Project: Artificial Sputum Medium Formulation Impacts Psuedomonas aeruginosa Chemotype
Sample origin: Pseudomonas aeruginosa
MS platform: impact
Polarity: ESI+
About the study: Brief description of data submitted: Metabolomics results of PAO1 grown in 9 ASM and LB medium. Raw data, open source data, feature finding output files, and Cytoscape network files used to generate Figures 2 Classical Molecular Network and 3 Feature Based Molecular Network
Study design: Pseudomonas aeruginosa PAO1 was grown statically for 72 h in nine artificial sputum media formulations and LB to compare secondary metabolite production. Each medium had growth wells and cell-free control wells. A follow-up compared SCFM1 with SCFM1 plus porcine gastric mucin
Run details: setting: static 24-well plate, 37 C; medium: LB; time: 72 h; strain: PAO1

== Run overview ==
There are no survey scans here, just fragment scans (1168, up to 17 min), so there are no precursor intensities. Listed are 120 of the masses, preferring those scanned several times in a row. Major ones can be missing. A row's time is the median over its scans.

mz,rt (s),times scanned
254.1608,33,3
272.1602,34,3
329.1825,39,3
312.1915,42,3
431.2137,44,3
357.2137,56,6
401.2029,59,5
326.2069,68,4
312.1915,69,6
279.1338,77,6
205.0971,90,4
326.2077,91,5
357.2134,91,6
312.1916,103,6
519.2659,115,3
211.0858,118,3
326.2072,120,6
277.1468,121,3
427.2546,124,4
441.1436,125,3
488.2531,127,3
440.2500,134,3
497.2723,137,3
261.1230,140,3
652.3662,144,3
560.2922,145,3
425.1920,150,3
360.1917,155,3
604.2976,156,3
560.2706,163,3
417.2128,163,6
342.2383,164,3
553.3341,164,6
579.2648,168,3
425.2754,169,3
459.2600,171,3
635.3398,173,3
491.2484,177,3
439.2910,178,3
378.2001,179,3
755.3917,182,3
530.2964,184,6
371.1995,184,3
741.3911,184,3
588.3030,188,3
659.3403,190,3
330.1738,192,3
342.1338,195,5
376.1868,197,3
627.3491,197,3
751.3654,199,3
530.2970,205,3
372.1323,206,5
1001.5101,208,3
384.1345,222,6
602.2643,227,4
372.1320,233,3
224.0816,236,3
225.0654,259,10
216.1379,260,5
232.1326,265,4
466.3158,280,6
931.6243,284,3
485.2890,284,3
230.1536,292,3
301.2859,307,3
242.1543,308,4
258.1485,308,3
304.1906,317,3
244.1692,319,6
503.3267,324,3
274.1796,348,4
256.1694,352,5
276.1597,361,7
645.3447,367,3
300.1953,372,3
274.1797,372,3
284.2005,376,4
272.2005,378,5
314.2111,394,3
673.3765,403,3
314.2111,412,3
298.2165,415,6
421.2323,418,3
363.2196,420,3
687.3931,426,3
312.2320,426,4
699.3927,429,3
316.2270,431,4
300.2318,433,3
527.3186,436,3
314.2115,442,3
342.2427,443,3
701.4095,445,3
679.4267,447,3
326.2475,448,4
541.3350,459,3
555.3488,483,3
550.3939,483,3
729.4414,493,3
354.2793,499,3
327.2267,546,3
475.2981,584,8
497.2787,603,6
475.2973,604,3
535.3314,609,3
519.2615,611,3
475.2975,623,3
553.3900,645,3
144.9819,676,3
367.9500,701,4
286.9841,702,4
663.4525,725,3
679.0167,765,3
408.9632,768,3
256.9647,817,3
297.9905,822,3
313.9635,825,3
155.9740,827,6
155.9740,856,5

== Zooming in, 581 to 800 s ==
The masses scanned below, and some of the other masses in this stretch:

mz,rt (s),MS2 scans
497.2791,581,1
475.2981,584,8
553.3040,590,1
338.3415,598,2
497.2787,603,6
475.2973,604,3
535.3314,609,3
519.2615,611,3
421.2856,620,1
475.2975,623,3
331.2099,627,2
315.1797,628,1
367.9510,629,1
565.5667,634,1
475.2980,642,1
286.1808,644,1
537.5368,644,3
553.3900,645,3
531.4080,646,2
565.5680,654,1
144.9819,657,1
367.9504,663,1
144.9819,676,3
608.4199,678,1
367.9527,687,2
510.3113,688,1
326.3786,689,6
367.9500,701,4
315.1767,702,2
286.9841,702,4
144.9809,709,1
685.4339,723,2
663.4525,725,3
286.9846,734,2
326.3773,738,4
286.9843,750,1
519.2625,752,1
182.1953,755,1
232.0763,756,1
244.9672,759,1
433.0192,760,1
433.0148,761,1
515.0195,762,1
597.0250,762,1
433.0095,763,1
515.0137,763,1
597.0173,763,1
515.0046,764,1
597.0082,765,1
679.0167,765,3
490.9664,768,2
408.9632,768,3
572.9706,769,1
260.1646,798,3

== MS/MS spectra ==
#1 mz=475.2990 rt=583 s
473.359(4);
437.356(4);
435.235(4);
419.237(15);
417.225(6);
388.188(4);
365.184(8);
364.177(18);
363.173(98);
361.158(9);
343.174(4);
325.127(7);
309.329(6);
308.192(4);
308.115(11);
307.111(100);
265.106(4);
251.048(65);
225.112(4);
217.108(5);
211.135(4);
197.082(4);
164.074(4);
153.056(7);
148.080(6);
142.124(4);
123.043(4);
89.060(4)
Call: Ion formula probably C28H44O4P+. This scan alone may not settle the call.

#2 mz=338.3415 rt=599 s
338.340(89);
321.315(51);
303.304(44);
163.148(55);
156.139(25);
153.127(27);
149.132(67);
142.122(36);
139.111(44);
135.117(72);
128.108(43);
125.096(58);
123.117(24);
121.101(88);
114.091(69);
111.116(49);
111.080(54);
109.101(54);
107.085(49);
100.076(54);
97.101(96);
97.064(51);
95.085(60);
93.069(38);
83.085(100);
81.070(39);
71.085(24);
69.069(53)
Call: C22H44NO+; most likely C22H43NO as [M+H]+. No structure assigned.
Peak assignments: 69.069 C5H9+; 71.085 C5H11+; 81.070 C6H9+; 83.085 C6H11+; 93.069 C7H9+; 95.085 C7H11+; 97.064 C6H9O+; 97.101 C7H13+; 100.076 C5H10NO+; 107.085 C8H11+; 109.101 C8H13+; 111.080 C7H11O+; 111.116 C8H15+; 114.091 C6H12NO+; 121.101 C9H13+; 123.117 C9H15+; 125.096 C8H13O+; 128.108 C7H14NO+; 135.117 C10H15+; 139.111 C9H15O+; 142.122 C8H16NO+; 149.132 C11H17+; 153.127 C10H17O+; 156.139 C9H18NO+; 163.148 C12H19+; 303.304 C22H39+ loss of H2O + NH3; 321.315 C22H41O+ loss of NH3; 338.340 precursor

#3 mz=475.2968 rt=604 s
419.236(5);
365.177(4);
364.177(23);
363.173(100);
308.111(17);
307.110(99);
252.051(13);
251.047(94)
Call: [M+H]+ of C28H43O4P; best candidate, uncertain: bis(2,4-ditert-butylphenyl) hydrogen phosphate, CC(C)(C)c1ccc(OP(=O)(O)Oc2ccc(C(C)(C)C)cc2C(C)(C)C)c(C(C)(C)C)c1. This scan alone may not settle the call.
Peak assignments: 251.047 C12H12O4P+; 363.173 C20H28O4P+
Possible structures for C28H43O4P [M+H]+ (probability): bis(2,4-ditert-butylphenyl) hydrogen phosphate, CC(C)(C)c1ccc(OP(=O)(O)Oc2ccc(C(C)(C)C)cc2C(C)(C)C)c(C(C)(C)C)c1: 0.64; other: 0.36

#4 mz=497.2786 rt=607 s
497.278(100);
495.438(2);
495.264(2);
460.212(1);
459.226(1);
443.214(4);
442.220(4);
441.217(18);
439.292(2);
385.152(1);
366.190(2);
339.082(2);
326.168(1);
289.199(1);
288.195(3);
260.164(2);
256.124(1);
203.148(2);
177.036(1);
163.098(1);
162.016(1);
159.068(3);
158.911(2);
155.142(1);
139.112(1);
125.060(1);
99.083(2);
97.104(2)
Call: Comes out with scan 3, and the two masses fit one molecule, C28H43O4P, as [M+H]+ there and [M+Na]+ here. Going by this scan only: [M+H]+ of C24H40N4O5S; best candidate, uncertain: Cc1c(C)c(S(=O)(=O)NC(N)=NCCCC(N)C(=O)OC(C)(C)C)c(C)c2c1OC(C)(C)CC2. This scan alone may not settle the call.
Peak assignments: 125.060 C7H9O2+; 139.112 C9H15O+; 159.068 C10H9NO+•; 163.098 C8H11N4+; 177.036 C10H9OS+; 260.164 C16H22NO2+; 288.195 C18H26NO2+; 385.152 C16H25N4O5S+; 439.292 C22H39N4O5+ loss of C2H2S; 441.217 C20H33N4O5S+ loss of C4H8; 497.278 precursor
Possible structures for C24H40N4O5S [M+H]+ (probability): Cc1c(C)c(S(=O)(=O)NC(N)=NCCCC(N)C(=O)OC(C)(C)C)c(C)c2c1OC(C)(C)CC2: 0.64; other: 0.36

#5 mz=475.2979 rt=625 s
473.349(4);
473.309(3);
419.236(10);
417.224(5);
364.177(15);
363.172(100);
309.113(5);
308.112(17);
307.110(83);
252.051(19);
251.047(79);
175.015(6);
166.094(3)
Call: C28H44O4P+; most likely C28H43O4P as [M+H]+. No structure assigned.
Peak assignments: 175.015 C6H8O4P+; 251.047 C12H12O4P+; 363.172 C20H28O4P+; 419.236 C24H36O4P+ loss of C4H8

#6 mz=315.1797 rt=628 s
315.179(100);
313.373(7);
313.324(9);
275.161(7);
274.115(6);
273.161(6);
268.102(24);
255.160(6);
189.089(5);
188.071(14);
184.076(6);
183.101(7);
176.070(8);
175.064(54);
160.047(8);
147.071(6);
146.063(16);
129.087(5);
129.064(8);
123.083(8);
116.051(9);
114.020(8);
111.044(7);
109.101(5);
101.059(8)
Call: Fragments with one fitting formula: 109.101 C8H13+, 101.059 C5H9O2+.

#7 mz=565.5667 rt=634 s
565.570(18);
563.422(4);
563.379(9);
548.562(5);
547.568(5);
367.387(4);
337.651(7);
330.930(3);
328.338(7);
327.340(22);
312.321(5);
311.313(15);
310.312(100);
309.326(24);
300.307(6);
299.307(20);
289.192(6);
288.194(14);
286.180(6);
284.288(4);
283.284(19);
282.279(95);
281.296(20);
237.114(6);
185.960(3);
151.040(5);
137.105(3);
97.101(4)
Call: Ion formula probably C36H73N2O2+. This scan alone may not settle the call.

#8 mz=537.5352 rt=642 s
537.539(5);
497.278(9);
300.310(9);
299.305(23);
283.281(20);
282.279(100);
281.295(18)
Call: Tentatively N-[2-(hexadecanoylamino)ethyl]hexadecanamide, CCCCCCCCCCCCCCCC(=O)NCCNC(=O)CCCCCCCCCCCCCCC or a related isomer (C34H68N2O2, [M+H]+). Class: Fatty Acyls. This scan alone may not settle the call.
Peak assignments: 281.295 C18H37N2+; 282.279 C18H36NO+; 299.305 C18H39N2O+; 537.539 precursor

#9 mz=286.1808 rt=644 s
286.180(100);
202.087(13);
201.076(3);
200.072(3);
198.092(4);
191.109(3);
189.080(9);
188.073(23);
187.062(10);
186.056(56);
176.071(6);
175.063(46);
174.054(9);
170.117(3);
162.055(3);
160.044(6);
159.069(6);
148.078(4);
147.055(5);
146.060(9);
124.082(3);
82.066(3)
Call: Ion formula probably C18H24NO2+. This scan alone may not settle the call.

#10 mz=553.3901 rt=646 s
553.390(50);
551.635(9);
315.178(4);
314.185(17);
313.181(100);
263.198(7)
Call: C30H58NaO5S+; most likely C30H58O5S as [M+Na]+. No structure assigned.
Peak assignments: 263.198 C15H28NaO2+; 313.181 C15H30NaO3S+; 553.390 precursor
Possible structures for C30H58O5S [M+Na]+ (probability): Didodecyl 3,3'-sulphinylbispropionate, CCCCCCCCCCCCOC(=O)CC[S+]([O-])CCC(=O)OCCCCCCCCCCCC: 0.37; other: 0.63

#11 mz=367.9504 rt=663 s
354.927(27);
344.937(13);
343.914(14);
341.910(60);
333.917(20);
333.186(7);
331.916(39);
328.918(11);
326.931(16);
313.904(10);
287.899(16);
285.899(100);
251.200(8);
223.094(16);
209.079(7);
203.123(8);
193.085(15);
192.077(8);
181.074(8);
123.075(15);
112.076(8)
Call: Reads as inorganic or metal-containing ion.

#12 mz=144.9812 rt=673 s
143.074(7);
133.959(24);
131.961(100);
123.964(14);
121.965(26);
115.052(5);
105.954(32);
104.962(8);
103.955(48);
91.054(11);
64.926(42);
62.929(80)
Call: Reads as inorganic or metal-containing ion.

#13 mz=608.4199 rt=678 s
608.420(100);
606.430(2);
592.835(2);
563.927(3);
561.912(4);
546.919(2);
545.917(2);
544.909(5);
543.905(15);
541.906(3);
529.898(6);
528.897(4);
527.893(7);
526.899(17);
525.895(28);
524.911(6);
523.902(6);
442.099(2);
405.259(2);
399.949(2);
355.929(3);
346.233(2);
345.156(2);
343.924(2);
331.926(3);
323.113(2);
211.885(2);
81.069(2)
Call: Ion formula probably C36H60NNaO3P+. Another ion of the same compound would help confirm this.

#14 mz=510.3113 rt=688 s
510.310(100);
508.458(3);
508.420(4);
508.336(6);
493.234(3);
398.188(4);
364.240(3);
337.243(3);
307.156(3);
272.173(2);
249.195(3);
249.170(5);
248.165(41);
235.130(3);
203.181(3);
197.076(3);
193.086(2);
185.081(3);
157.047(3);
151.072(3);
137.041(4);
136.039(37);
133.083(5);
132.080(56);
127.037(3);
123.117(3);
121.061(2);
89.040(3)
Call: C33H40N3O2+; most likely C33H39N3O2 as [M+H]+. No structure assigned. This scan alone may not settle the call.
Peak assignments: 123.117 C9H15+; 132.080 C9H10N+; 136.039 C7H6NO2+; 248.165 C15H22NO2+; 249.195 C15H25N2O+; 510.310 precursor

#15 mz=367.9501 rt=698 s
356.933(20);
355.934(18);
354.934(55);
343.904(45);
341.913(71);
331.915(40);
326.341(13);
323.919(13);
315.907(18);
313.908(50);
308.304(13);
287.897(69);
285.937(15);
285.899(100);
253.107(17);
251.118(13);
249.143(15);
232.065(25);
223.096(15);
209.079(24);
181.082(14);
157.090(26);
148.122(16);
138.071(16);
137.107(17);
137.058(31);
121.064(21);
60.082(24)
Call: Reads as inorganic or metal-containing ion. This scan alone may not settle the call.

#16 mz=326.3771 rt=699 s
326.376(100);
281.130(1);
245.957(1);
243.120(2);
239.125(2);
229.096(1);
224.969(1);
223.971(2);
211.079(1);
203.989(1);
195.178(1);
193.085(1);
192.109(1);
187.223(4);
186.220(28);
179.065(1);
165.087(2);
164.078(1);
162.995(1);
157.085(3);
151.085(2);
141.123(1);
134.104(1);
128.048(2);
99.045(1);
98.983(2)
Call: The ion is C22H48N+. This scan alone may not settle the call.

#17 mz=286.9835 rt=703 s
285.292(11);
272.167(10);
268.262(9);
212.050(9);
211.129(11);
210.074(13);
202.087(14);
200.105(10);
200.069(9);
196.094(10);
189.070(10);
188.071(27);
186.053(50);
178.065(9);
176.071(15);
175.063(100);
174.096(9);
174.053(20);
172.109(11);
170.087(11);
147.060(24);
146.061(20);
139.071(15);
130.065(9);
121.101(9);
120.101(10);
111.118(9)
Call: Unknown.

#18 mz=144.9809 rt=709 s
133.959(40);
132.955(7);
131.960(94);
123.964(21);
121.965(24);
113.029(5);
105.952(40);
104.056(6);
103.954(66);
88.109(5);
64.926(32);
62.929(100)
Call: Reads as inorganic or metal-containing ion.

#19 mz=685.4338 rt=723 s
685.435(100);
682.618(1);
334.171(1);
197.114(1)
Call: The ion is C42H63NaO4P+. Another ion of the same compound would help confirm this.

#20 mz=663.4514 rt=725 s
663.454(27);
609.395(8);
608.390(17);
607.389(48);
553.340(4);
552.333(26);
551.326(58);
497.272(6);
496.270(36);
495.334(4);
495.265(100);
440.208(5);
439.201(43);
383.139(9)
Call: Putatively Tris(2,4-di-tert-butylphenyl)phosphate (C42H63O4P, [M+H]+): CC(C)(C)c1ccc(OP(=O)(Oc2ccc(C(C)(C)C)cc2C(C)(C)C)Oc2ccc(C(C)(C)C)cc2C(C)(C)C)c(C(C)(C)C)c1 No standard was run, so an isomer is possible.
Peak assignments: 383.139 C22H24O4P+; 439.201 C26H32O4P+; 495.265 C30H40O4P+; 551.326 C34H48O4P+; 607.389 C38H56O4P+ loss of C4H8; 663.454 precursor

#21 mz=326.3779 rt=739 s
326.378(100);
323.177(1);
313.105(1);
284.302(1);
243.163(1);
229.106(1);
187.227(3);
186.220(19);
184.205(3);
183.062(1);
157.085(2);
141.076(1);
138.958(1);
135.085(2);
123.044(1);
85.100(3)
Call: [M]+ of C22H48N; probably Didecyl-dimethylammonium, CCCCCCCCCC[N+](C)(C)CCCCCCCCCC or a near isomer. Class: Organonitrogen compounds.
Peak assignments: 85.100 C6H13+; 184.205 C12H26N+; 186.220 C12H28N+; 326.378 precursor
Possible structures for C22H48N [M]+ (probability): Didecyl-dimethylammonium, CCCCCCCCCC[N+](C)(C)CCCCCCCCCC: 0.33; other: 0.67

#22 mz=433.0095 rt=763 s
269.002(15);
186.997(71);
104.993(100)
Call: Tentative formulas, best first: C19H8F3N2O5S+ 0.40.

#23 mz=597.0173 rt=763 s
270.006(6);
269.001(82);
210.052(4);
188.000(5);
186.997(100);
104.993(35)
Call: Likely salt cluster ion: C14H21O14Na8+.

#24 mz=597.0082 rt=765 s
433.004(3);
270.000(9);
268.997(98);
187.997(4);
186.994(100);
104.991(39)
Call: Likely salt cluster ion: C14H21O14Na8+.

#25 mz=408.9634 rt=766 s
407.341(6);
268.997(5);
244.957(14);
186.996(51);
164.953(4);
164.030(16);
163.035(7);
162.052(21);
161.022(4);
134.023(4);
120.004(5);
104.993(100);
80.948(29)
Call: Likely salt cluster ion: C8H12O8ClNa6+.

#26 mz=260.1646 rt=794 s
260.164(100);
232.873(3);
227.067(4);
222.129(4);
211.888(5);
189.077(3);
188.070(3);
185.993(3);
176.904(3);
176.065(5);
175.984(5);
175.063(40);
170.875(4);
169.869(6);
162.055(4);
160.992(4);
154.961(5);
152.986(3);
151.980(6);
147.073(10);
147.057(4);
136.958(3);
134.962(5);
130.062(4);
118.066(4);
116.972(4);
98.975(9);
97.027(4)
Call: [M+H]+ of C16H21NO2; probably 2-heptyl-3-hydroxy-4(1H)-Quinolone, CCCCCCCc1nc2ccccc2c(O)c1O or a near isomer.

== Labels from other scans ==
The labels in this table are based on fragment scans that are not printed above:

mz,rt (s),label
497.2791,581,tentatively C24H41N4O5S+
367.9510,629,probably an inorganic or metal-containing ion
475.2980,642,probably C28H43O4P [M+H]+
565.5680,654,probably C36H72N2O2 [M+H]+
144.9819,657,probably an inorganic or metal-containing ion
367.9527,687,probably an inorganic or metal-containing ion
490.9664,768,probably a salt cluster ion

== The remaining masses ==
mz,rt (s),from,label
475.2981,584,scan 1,tentatively C28H44O4P+
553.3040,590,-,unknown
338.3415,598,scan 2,probably C22H43NO [M+H]+
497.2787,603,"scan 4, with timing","tentatively Cc1c(C)c(S(=O)(=O)NC(N)=NCCCC(N)C(=O)OC(C)(C)C)c(C)c2c1OC(C)(C)CC2, C24H40N4O5S [M+H]+, though it may just be [M+Na]+ of the molecule that gives 475.2973 (C28H43O4P), usually a lab contaminant"
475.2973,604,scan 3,"tentatively bis(2,4-ditert-butylphenyl) hydrogen phosphate, C28H43O4P [M+H]+, usually a lab contaminant"
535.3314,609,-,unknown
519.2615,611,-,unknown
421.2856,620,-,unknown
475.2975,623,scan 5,probably C28H43O4P [M+H]+
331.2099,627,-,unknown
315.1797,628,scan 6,unknown
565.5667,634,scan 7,tentatively C36H73N2O2+
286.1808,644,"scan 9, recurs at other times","tentatively C18H24NO2+ (perhaps background, or a peak's tail)"
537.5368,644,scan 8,"tentatively N-[2-(hexadecanoylamino)ethyl]hexadecanamide or an isomer, C34H68N2O2 [M+H]+, usually a lab contaminant"
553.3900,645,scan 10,probably C30H58O5S [M+Na]+
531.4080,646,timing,probably [M+H]+ of the molecule that gives 553.3900 (C30H58O5S)
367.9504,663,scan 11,probably an inorganic or metal-containing ion
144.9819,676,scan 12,probably an inorganic or metal-containing ion
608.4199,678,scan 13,tentatively C36H60NNaO3P+
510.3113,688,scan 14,probably C33H39N3O2 [M+H]+
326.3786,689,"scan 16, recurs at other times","probably C22H48N+ (perhaps background, or a peak's tail)"
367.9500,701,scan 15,probably an inorganic or metal-containing ion
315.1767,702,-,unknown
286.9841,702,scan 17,unknown
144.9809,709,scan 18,probably an inorganic or metal-containing ion
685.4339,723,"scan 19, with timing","probably [M+Na]+ of the molecule that gives 663.4525 (putatively Tris(2,4-di-tert-butylphenyl)phosphate), usually a lab contaminant"
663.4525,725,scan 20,"putatively Tris(2,4-di-tert-butylphenyl)phosphate, C42H63O4P [M+H]+, usually a lab contaminant"
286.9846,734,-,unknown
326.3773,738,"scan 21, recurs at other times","likely Didecyl-dimethylammonium or an isomer, C22H48N [M]+, usually a lab contaminant (perhaps background, or a peak's tail)"
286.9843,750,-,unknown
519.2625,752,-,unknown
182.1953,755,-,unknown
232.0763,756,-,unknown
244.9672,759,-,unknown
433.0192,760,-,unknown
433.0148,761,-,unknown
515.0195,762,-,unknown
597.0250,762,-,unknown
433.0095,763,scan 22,unknown
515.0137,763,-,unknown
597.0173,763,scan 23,probably a salt cluster ion
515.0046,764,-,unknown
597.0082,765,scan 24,probably a salt cluster ion
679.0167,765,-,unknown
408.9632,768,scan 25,probably a salt cluster ion
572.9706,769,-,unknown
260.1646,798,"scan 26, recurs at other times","likely 2-heptyl-3-hydroxy-4(1H)-Quinolone or an isomer, C16H21NO2 [M+H]+ (perhaps background, or a peak's tail)"

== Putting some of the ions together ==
- At 645 s, 2 masses probably come from one molecule, C30H58O5S: 553.3900 [M+Na]+ and 531.4080 [M+H]+.
- At 725 s, 2 masses probably come from one molecule, putatively Tris(2,4-di-tert-butylphenyl)phosphate (C42H63O4P), usually a lab contaminant: 663.4525 [M+H]+ and 685.4339 [M+Na]+.